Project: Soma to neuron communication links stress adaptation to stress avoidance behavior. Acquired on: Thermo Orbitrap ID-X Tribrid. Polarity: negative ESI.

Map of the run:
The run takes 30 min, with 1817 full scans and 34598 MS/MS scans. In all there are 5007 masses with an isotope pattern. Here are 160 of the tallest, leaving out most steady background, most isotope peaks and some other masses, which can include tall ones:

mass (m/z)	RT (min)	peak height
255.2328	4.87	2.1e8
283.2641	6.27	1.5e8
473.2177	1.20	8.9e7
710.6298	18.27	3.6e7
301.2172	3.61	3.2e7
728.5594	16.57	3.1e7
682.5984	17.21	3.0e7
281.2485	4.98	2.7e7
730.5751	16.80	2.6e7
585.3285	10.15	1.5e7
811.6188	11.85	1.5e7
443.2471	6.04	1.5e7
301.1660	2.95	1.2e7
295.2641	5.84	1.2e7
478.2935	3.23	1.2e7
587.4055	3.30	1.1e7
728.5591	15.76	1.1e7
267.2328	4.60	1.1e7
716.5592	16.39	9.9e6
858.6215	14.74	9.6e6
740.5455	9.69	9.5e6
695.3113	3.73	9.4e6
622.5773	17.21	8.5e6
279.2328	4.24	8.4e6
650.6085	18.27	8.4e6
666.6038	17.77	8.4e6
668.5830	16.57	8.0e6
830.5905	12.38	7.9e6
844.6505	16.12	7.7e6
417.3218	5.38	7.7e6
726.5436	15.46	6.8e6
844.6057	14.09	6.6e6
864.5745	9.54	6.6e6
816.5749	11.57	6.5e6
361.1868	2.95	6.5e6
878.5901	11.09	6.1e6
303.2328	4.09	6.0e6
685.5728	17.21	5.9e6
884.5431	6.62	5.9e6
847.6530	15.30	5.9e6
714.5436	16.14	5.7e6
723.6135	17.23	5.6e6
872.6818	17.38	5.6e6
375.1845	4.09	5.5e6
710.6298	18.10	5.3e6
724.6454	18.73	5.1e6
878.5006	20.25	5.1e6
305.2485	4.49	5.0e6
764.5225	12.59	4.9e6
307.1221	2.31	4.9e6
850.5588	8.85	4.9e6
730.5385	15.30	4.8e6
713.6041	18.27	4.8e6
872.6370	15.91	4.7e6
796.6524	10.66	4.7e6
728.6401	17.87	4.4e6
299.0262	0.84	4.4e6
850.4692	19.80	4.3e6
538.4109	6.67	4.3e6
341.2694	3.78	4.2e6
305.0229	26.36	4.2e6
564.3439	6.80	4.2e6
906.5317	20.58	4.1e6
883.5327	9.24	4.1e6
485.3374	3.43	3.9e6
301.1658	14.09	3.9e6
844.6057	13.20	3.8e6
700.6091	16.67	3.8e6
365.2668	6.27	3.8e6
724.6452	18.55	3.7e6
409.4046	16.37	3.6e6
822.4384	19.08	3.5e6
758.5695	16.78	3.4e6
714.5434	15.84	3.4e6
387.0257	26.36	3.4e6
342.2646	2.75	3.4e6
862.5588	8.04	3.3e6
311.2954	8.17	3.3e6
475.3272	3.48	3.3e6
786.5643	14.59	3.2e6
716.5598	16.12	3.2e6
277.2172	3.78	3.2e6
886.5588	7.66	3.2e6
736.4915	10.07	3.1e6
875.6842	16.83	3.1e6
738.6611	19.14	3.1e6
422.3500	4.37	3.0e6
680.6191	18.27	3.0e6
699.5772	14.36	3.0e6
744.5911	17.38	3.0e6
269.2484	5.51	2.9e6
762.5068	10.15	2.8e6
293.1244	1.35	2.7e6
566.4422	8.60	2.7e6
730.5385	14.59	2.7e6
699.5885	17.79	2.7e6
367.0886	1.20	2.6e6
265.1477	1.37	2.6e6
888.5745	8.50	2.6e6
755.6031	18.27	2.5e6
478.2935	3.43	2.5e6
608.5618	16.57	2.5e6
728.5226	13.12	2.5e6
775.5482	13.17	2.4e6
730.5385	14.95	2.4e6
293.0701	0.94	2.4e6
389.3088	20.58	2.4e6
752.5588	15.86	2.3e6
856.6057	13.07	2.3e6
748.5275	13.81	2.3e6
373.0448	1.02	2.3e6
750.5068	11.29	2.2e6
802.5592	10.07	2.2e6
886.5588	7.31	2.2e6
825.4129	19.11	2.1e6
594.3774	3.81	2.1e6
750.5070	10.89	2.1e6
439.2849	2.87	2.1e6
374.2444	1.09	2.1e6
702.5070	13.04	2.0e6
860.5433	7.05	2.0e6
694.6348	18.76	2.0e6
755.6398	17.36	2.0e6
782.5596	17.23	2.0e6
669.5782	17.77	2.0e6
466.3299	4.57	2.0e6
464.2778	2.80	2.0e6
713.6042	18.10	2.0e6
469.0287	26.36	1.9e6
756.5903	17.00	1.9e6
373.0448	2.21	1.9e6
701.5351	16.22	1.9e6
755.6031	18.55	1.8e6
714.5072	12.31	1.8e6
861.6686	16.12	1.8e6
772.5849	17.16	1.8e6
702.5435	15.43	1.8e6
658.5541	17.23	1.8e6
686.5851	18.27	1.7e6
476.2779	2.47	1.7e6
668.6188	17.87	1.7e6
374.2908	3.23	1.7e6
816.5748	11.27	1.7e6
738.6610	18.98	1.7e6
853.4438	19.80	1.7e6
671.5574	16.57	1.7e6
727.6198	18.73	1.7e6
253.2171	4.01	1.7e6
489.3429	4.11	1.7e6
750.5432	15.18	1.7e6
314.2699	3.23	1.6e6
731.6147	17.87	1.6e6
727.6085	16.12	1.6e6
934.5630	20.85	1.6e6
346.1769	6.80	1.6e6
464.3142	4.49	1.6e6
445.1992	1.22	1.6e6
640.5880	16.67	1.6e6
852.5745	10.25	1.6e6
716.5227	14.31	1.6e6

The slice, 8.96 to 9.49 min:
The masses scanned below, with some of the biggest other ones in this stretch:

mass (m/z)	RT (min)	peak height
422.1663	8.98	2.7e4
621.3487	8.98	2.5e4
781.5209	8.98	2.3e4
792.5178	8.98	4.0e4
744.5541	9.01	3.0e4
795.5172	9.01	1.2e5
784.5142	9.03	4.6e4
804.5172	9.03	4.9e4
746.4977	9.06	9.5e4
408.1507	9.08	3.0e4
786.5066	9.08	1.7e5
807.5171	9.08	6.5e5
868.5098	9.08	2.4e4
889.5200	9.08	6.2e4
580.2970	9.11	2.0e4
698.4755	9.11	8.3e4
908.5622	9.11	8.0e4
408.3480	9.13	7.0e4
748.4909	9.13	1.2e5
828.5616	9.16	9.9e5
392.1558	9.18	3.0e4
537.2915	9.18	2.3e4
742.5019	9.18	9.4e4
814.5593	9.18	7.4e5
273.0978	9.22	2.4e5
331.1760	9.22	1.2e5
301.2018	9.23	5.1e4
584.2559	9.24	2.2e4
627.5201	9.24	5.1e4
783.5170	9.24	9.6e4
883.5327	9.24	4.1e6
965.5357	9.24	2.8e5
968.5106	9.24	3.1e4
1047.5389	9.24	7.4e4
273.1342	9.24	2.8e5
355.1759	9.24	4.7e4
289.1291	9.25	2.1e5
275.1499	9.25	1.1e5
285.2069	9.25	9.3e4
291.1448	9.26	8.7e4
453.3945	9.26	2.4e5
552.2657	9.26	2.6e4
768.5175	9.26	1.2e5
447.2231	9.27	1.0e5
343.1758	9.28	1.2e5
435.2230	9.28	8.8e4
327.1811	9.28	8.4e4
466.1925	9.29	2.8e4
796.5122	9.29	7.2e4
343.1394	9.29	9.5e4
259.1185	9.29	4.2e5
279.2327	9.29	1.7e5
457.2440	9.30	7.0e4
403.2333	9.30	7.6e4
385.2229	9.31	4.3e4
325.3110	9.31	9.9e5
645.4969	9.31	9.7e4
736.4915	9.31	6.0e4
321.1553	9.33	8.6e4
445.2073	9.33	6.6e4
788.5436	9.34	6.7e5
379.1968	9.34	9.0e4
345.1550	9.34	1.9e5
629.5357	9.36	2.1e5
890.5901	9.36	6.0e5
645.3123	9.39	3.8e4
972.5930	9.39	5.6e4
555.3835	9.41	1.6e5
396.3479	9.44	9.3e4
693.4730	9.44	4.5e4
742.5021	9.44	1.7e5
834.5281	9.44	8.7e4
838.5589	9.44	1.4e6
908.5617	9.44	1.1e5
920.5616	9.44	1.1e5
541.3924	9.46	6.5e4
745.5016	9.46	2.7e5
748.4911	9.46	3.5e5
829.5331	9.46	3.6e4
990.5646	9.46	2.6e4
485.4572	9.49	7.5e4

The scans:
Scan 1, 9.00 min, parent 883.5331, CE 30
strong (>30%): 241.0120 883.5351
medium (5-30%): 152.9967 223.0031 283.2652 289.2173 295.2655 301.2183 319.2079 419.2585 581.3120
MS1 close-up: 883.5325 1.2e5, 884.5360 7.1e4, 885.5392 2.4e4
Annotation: Fragments are those of a phosphatidylinositol. Mass fits PI 38:5, C47H81O13P, as [M-H]-.
Assigned peaks:
  152.9967: C3H6O5P-
  241.0120: C6H10O8P-
  283.2652: C18H35O2-
  289.2173: C19H29O2-
  419.2585: C28H35O3-
  883.5351: precursor

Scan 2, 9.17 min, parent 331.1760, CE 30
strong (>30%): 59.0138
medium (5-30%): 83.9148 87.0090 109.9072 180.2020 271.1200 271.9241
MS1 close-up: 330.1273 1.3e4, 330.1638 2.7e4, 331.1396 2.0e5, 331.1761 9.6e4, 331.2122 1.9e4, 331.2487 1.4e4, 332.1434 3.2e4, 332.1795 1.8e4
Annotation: Ion formula C16H27O7-; adduct and structure open. (p = 0.98).
Assigned peaks:
  59.0138: C2H3O2-
  87.0090: C3H3O3-

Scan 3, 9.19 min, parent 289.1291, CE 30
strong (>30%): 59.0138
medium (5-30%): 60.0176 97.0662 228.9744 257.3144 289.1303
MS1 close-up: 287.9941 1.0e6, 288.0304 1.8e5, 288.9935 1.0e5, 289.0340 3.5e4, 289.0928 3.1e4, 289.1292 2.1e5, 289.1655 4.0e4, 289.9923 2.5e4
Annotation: Ion formula C13H21O7-; adduct and structure open. (p = 0.95).
Assigned peaks:
  59.0138: C2H3O2-
  97.0662: C6H9O-
  289.1303: precursor

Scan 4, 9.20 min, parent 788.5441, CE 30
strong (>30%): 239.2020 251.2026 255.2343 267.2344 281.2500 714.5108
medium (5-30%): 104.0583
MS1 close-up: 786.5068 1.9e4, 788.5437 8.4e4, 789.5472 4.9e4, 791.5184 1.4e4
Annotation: [M+CH3COO]- of PC 32:2, C40H76NO8P (rule-based lipid annotation).
Assigned peaks:
  239.2020: C15H27O2-
  251.2026: C16H27O2-

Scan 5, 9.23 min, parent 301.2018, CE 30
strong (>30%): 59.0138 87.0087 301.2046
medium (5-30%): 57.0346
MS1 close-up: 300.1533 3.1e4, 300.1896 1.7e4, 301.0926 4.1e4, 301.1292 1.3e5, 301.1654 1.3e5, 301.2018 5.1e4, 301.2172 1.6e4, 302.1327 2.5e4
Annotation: Ion formula C16H29O5-; adduct and structure open. (p = 0.98).
Assigned peaks:
  57.0346: C3H5O-
  59.0138: C2H3O2-
  87.0087: C3H3O3-
  301.2046: precursor

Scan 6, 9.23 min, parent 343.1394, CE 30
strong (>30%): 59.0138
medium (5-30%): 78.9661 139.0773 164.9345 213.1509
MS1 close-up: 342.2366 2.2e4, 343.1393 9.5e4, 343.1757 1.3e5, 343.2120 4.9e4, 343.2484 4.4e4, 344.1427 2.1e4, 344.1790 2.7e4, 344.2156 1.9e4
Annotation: Ion formula C16H23O8-; adduct and structure open. (p = 0.92).
Assigned peaks:
  59.0138: C2H3O2-
  139.0773: C8H11O2-

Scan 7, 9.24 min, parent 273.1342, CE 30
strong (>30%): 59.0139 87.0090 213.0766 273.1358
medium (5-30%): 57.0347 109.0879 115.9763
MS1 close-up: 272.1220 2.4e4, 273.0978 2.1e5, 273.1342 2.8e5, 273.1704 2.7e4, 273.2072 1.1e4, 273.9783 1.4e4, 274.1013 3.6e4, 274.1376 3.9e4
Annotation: Ion formula C13H21O6-; adduct and structure open. (p = 1.00).
Assigned peaks:
  57.0347: C3H5O-
  59.0139: C2H3O2-
  87.0090: C3H3O3-
  213.0766: C10H13O5-
  273.1358: precursor

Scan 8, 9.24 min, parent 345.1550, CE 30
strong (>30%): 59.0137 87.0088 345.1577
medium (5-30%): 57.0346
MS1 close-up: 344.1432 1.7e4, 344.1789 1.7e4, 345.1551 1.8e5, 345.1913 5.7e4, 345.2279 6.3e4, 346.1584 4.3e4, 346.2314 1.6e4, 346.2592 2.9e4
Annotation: Ion formula C16H25O8-; adduct and structure open. (p = 0.97).
Assigned peaks:
  57.0346: C3H5O-
  59.0137: C2H3O2-
  87.0088: C3H3O3-
  345.1577: precursor

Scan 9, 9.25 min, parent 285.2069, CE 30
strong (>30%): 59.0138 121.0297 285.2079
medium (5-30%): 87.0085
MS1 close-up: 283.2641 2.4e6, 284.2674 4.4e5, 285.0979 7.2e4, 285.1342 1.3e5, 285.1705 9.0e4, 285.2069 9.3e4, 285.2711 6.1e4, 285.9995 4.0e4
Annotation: Ion formula C16H29O4-; adduct and structure open. (p = 1.00).
Assigned peaks:
  59.0138: C2H3O2-
  87.0085: C3H3O3-
  121.0297: C7H5O2-
  285.2079: precursor

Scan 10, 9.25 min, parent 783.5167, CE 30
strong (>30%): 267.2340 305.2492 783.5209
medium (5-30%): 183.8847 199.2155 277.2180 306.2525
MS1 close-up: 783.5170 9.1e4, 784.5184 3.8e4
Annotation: C43H76O10P-; most likely C43H77O10P as [M-H]-. No structure assigned. (p = 0.94). Likely class: Glycerophospholipids.
Assigned peaks:
  277.2180: C18H29O2-
  305.2492: C20H33O2-
  783.5209: precursor

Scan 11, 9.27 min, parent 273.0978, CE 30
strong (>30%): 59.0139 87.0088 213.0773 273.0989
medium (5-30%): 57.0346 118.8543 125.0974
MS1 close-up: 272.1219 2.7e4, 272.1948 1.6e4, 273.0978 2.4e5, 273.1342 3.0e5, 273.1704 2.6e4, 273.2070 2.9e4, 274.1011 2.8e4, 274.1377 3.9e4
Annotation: Ion formula C12H17O7-; adduct and structure open. (p = 0.99).
Assigned peaks:
  57.0346: C3H5O-
  59.0139: C2H3O2-
  87.0088: C3H3O3-
  125.0974: C8H13O-
  213.0773: C10H13O5-
  273.0989: precursor

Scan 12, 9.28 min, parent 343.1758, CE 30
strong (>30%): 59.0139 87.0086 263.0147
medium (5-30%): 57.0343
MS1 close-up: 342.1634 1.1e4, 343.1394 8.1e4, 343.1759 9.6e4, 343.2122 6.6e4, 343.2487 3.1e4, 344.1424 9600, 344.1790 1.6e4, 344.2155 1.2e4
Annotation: Ion formula C17H27O7-; adduct and structure open. (p = 0.97).
Assigned peaks:
  57.0343: C3H5O-
  59.0139: C2H3O2-
  87.0086: C3H3O3-

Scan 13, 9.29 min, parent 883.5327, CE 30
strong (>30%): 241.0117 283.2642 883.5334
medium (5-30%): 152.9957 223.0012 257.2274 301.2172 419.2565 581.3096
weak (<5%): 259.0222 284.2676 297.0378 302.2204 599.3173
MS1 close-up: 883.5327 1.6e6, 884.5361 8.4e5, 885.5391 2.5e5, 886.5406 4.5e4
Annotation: PI 18:0_20:5, C47H81O13P, [M-H]-; phosphatidylinositol by its class-specific fragments. Double-bond positions are not determined.
Assigned peaks:
  152.9957: C3H6O5P-
  223.0012: C6H8O7P-
  241.0117: C6H10O8P-
  257.2274: C19H29-
  259.0222: C6H12O9P-
  283.2642: C18H35O2-
  297.0378: C9H14O9P-
  301.2172: C20H29O2-
  419.2565: C21H40O6P-
  581.3096: C27H50O11P-
  883.5334: precursor

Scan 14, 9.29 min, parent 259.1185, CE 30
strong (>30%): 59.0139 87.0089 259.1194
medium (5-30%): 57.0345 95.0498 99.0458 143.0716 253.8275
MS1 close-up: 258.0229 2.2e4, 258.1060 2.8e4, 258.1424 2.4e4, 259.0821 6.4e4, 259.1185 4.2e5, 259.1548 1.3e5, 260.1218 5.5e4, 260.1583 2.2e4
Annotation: Ion formula C12H19O6-; adduct and structure open. (p = 1.00).
Assigned peaks:
  57.0345: C3H5O-
  59.0139: C2H3O2-
  87.0089: C3H3O3-
  95.0498: C6H7O-
  99.0458: C5H7O2-
  143.0716: C7H11O3-
  259.1194: precursor

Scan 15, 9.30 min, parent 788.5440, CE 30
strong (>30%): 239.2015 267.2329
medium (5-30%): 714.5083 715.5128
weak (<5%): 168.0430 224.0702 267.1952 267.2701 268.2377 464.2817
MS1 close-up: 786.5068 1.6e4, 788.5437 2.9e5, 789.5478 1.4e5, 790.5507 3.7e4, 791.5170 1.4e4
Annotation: The fragments point to phosphatidylcholine: PC 15:1_17:1, C40H76NO8P, [M+CH3COO]-.
Assigned peaks:
  168.0430: C4H11NO4P-
  239.2015: C15H27O2-
  267.2329: C17H31O2-
  714.5083: C39H73NO8P-

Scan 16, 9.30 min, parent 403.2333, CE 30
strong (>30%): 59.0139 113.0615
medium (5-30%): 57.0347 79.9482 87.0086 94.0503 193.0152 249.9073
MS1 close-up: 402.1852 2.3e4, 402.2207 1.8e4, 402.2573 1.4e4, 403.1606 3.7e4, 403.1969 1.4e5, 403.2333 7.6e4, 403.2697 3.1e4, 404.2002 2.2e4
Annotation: Ion formula C20H35O8-; adduct and structure open. (p = 0.99).
Assigned peaks:
  57.0347: C3H5O-
  59.0139: C2H3O2-
  87.0086: C3H3O3-
  113.0615: C6H9O2-
  193.0152: C9H5O5-

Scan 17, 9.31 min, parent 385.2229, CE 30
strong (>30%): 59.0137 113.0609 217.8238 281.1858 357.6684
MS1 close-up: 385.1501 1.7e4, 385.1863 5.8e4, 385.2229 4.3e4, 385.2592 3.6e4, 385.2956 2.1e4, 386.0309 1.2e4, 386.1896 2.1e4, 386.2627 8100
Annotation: Ion formula C20H33O7-; adduct and structure open. A better scan would help confirm this. (p = 0.91) The spectrum may be mixed.
Assigned peaks:
  59.0137: C2H3O2-
  113.0609: C6H9O2-

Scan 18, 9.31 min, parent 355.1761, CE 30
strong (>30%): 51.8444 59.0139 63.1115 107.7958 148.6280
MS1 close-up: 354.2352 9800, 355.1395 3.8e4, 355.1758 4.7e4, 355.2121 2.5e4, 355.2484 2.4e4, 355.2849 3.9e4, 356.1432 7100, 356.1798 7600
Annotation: Ion formula probably C18H27O7-. A better scan would help confirm this. The spectrum may be mixed.

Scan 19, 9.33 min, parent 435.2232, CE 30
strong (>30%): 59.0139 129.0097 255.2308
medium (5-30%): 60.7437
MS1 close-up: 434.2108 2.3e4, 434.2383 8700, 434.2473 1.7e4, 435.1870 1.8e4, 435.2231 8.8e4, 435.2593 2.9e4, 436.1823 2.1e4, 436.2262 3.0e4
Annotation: Ion formula probably C20H35O10-. A better scan would help confirm this. (p = 0.89).
Assigned peaks:
  59.0139: C2H3O2-

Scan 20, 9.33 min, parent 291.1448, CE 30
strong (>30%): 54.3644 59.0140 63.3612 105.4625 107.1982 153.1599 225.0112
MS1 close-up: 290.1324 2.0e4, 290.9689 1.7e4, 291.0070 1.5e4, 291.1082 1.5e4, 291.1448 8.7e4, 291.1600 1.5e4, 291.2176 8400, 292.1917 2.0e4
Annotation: Ion formula C13H23O7-; adduct and structure open. This ion alone may not settle the call. Much of the strong signal is not assigned to this ion.

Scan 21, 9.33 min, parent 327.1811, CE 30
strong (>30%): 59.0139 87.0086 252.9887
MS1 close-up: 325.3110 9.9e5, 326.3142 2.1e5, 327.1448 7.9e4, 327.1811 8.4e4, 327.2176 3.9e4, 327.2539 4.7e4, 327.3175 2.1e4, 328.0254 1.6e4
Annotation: Ion formula probably C17H27O6-. (p = 0.71) The spectrum may be mixed.
Assigned peaks:
  59.0139: C2H3O2-
  87.0086: C3H3O3-

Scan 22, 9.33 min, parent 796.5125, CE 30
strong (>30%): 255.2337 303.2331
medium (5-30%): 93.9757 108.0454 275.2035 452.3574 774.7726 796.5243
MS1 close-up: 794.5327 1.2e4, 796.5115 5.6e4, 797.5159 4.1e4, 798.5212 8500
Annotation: Ion formula probably C43H75NO10P-. (p = 0.72).
Assigned peaks:
  108.0454: C6H6NO-
  255.2337: C16H31O2-
  303.2331: C20H31O2-
Possible structures for C42H74NO8P [M+HCOO]- (probability):
  PE-NMe(18:4(6Z,9Z,12Z,15Z)/18:1(9Z)), CCC=CCC=CCC=CCC=CCCCCC(=O)OCC(COP(=O)(O)OCCNC)OC(=O)CCCCCCCC=CCCCCCCCC, p=0.10
  PE-NMe(20:4(8Z,11Z,14Z,17Z)/16:1(9Z)), CCC=CCC=CCC=CCC=CCCCCCCC(=O)OCC(COP(=O)(O)OCCNC)OC(=O)CCCCCCCC=CCCCCCC, p=0.05
  something else, p=0.85

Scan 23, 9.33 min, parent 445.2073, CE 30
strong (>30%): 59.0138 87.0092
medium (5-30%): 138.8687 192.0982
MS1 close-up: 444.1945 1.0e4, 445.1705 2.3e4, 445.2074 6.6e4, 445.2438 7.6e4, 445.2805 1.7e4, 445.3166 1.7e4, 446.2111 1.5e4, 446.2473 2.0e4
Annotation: Ion formula probably C21H33O10-. (p = 0.69) The spectrum may be mixed.
Assigned peaks:
  59.0138: C2H3O2-
  87.0092: C3H3O3-

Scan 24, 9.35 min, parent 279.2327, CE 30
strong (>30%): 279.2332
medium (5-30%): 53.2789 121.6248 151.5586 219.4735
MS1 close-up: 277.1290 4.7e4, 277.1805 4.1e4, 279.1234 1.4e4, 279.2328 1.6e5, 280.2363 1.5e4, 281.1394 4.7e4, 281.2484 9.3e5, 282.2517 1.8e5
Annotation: Ion formula probably C18H31O2-. A better scan would help confirm this.

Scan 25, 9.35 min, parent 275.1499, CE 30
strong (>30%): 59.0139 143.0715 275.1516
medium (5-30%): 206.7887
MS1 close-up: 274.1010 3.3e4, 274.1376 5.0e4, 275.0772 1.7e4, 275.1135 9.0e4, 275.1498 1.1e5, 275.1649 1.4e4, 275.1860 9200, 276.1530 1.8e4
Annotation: Ion formula probably C13H23O6-. (p = 0.89) The spectrum may be mixed.
Assigned peaks:
  59.0139: C2H3O2-
  143.0715: C7H11O3-
  275.1516: precursor

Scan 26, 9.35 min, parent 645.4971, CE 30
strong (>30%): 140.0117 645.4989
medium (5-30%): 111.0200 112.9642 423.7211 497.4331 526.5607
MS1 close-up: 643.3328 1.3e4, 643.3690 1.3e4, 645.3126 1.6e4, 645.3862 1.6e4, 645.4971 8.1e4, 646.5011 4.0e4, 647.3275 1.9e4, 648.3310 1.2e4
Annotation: Probably PE-Cer 33:1;O2, C35H71N2O6P, as [M-H]-. (p = 0.71).
Assigned peaks:
  111.0200: C4H3N2O2-
  140.0117: C2H7NO4P-
  645.4989: precursor

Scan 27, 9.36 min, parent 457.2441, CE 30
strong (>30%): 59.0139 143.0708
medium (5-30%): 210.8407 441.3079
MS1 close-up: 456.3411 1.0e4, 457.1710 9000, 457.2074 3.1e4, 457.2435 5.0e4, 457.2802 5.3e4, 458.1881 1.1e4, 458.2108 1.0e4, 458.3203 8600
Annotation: Ion formula probably C23H37O9-. A better scan would help confirm this. (p = 0.89) The spectrum may be mixed.
Assigned peaks:
  59.0139: C2H3O2-
  143.0708: C7H11O3-

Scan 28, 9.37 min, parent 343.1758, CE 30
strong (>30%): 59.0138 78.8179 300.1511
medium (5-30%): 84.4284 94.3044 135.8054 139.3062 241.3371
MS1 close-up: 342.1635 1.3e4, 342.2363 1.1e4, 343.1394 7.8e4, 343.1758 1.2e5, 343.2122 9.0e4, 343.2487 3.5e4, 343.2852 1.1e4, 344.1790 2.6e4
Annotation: Ion formula C17H27O7-; adduct and structure open. A better scan would help confirm this. Much of the strong signal is not assigned to this ion. The spectrum may be mixed.

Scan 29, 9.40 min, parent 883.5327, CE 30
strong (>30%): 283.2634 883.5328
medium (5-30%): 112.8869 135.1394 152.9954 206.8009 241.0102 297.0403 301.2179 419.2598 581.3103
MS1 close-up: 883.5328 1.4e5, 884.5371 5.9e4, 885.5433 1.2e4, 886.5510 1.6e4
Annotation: Ion formula C47H80O13P-; adduct and structure open. (p = 0.98). Likely class: Glycerophospholipids.
Assigned peaks:
  152.9954: C3H6O5P-
  283.2634: C18H35O2-
  297.0403: C16H9O6-
  301.2179: C20H29O2-
  419.2598: C28H35O3-
  581.3103: C27H50O11P-
  883.5328: precursor

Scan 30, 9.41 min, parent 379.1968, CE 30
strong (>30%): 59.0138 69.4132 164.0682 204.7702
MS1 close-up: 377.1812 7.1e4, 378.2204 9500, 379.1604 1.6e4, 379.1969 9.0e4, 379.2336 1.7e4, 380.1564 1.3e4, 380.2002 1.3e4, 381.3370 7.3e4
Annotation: Ion formula probably C17H31O9-. (p = 0.85).
Assigned peaks:
  59.0138: C2H3O2-

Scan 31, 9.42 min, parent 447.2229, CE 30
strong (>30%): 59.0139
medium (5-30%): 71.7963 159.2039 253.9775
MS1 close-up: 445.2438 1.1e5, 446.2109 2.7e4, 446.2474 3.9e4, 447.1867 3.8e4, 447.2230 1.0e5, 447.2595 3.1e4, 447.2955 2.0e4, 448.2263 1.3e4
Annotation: Ion formula probably C21H35O10-. (p = 0.89).
Assigned peaks:
  59.0139: C2H3O2-

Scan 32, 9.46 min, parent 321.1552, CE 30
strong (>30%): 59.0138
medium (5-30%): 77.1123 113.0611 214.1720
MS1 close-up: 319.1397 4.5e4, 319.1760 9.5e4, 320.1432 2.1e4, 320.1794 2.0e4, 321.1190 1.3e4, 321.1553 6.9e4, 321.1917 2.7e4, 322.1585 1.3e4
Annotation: Ion formula probably C14H25O8-. (p = 0.86).
Assigned peaks:
  59.0138: C2H3O2-
  113.0611: C6H9O2-

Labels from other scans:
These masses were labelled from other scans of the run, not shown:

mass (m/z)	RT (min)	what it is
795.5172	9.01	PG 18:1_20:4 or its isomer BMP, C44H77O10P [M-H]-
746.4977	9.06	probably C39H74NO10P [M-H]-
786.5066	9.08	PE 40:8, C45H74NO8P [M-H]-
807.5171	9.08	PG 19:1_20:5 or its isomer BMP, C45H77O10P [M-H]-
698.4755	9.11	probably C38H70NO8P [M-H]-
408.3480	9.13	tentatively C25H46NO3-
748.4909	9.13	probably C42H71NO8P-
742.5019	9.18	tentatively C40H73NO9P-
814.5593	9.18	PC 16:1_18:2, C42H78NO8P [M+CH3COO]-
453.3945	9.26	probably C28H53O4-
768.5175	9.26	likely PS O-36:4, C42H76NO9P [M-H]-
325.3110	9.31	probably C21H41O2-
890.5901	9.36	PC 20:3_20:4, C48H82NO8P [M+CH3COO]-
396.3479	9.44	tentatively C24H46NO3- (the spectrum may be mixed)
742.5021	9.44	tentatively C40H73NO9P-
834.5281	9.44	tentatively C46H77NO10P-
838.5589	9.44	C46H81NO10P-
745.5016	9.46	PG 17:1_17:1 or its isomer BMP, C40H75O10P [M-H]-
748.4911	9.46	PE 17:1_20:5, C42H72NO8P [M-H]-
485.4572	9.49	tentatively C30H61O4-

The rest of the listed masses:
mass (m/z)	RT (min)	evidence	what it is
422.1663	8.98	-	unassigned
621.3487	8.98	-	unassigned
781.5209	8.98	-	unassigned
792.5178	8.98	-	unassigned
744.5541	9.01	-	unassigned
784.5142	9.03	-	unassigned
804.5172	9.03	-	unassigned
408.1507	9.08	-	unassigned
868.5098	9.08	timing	probably [M-H+CH3COONa]- of the molecule that gives 786.5066 (PE 40:8)
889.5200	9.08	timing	probably [M-H+CH3COONa]- of the molecule that gives 807.5171 (PG 19:1_20:5 or its isomer BMP)
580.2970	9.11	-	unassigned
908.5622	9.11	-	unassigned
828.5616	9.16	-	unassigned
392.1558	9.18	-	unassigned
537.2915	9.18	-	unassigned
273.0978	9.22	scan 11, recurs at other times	C12H17O7- (perhaps background, or a peak's tail)
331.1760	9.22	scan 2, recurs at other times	C16H27O7- (perhaps background, or a peak's tail)
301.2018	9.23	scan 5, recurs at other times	C16H29O5- (perhaps background, or a peak's tail)
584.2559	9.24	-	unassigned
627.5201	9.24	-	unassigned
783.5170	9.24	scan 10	probably C43H77O10P [M-H]-
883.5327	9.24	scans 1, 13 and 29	PI 38:5, C47H81O13P [M-H]-
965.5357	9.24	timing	probably [M-H+CH3COONa]- of the molecule that gives 883.5327 (PI 38:5)
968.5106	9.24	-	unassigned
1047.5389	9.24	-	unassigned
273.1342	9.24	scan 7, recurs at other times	C13H21O6- (perhaps background, or a peak's tail)
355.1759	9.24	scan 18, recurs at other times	tentatively C18H27O7- (the spectrum may be mixed) (perhaps background, or a peak's tail)
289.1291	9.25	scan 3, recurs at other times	C13H21O7- (perhaps background, or a peak's tail)
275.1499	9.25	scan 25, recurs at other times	tentatively C13H23O6- (the spectrum may be mixed) (perhaps background, or a peak's tail)
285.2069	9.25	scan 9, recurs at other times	C16H29O4- (perhaps background, or a peak's tail)
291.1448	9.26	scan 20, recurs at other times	probably C13H23O7- (the spectrum may be mixed) (perhaps background, or a peak's tail)
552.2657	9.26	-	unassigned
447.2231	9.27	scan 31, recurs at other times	tentatively C21H35O10- (perhaps background, or a peak's tail)
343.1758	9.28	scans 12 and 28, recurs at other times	C17H27O7- (perhaps background, or a peak's tail)
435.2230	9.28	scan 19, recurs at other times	tentatively C20H35O10- (perhaps background, or a peak's tail)
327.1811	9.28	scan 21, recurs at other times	tentatively C17H27O6- (the spectrum may be mixed) (perhaps background, or a peak's tail)
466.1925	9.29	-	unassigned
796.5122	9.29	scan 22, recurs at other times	tentatively C43H75NO10P- (perhaps background, or a peak's tail)
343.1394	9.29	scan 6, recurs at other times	C16H23O8- (perhaps background, or a peak's tail)
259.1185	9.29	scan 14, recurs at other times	C12H19O6- (perhaps background, or a peak's tail)
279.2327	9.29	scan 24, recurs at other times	tentatively C18H31O2- (perhaps background, or a peak's tail)
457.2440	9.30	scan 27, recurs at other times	tentatively C23H37O9- (the spectrum may be mixed) (perhaps background, or a peak's tail)
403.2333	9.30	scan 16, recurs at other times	C20H35O8- (perhaps background, or a peak's tail)
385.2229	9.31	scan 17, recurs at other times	probably C20H33O7- (the spectrum may be mixed) (perhaps background, or a peak's tail)
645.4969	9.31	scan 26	likely PE-Cer 33:1;O2, C35H71N2O6P [M-H]-
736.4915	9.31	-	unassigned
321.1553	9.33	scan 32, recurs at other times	tentatively C14H25O8- (perhaps background, or a peak's tail)
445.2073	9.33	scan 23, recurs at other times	tentatively C21H33O10- (the spectrum may be mixed) (perhaps background, or a peak's tail)
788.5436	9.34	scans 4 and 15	PC 32:2, C40H76NO8P [M+CH3COO]-
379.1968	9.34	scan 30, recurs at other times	tentatively C17H31O9- (perhaps background, or a peak's tail)
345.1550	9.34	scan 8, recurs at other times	C16H25O8- (perhaps background, or a peak's tail)
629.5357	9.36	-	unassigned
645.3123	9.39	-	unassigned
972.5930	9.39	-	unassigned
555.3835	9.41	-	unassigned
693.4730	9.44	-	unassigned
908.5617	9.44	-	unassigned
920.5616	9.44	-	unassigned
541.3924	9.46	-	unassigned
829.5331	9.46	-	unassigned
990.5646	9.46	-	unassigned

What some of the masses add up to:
- At 9.08 min, 2 masses probably come from one molecule, PG 19:1_20:5 or its isomer BMP (C45H77O10P): 807.5171 [M-H]- and 889.5200 [M-H+CH3COONa]-.
- At 9.08 min, 2 masses probably come from one molecule, PE 40:8 (C45H74NO8P): 786.5066 [M-H]- and 868.5098 [M-H+CH3COONa]-.
- At 9.24 min, 2 masses probably come from one molecule, PI 38:5 (C47H81O13P): 883.5327 [M-H]- and 965.5357 [M-H+CH3COONa]-.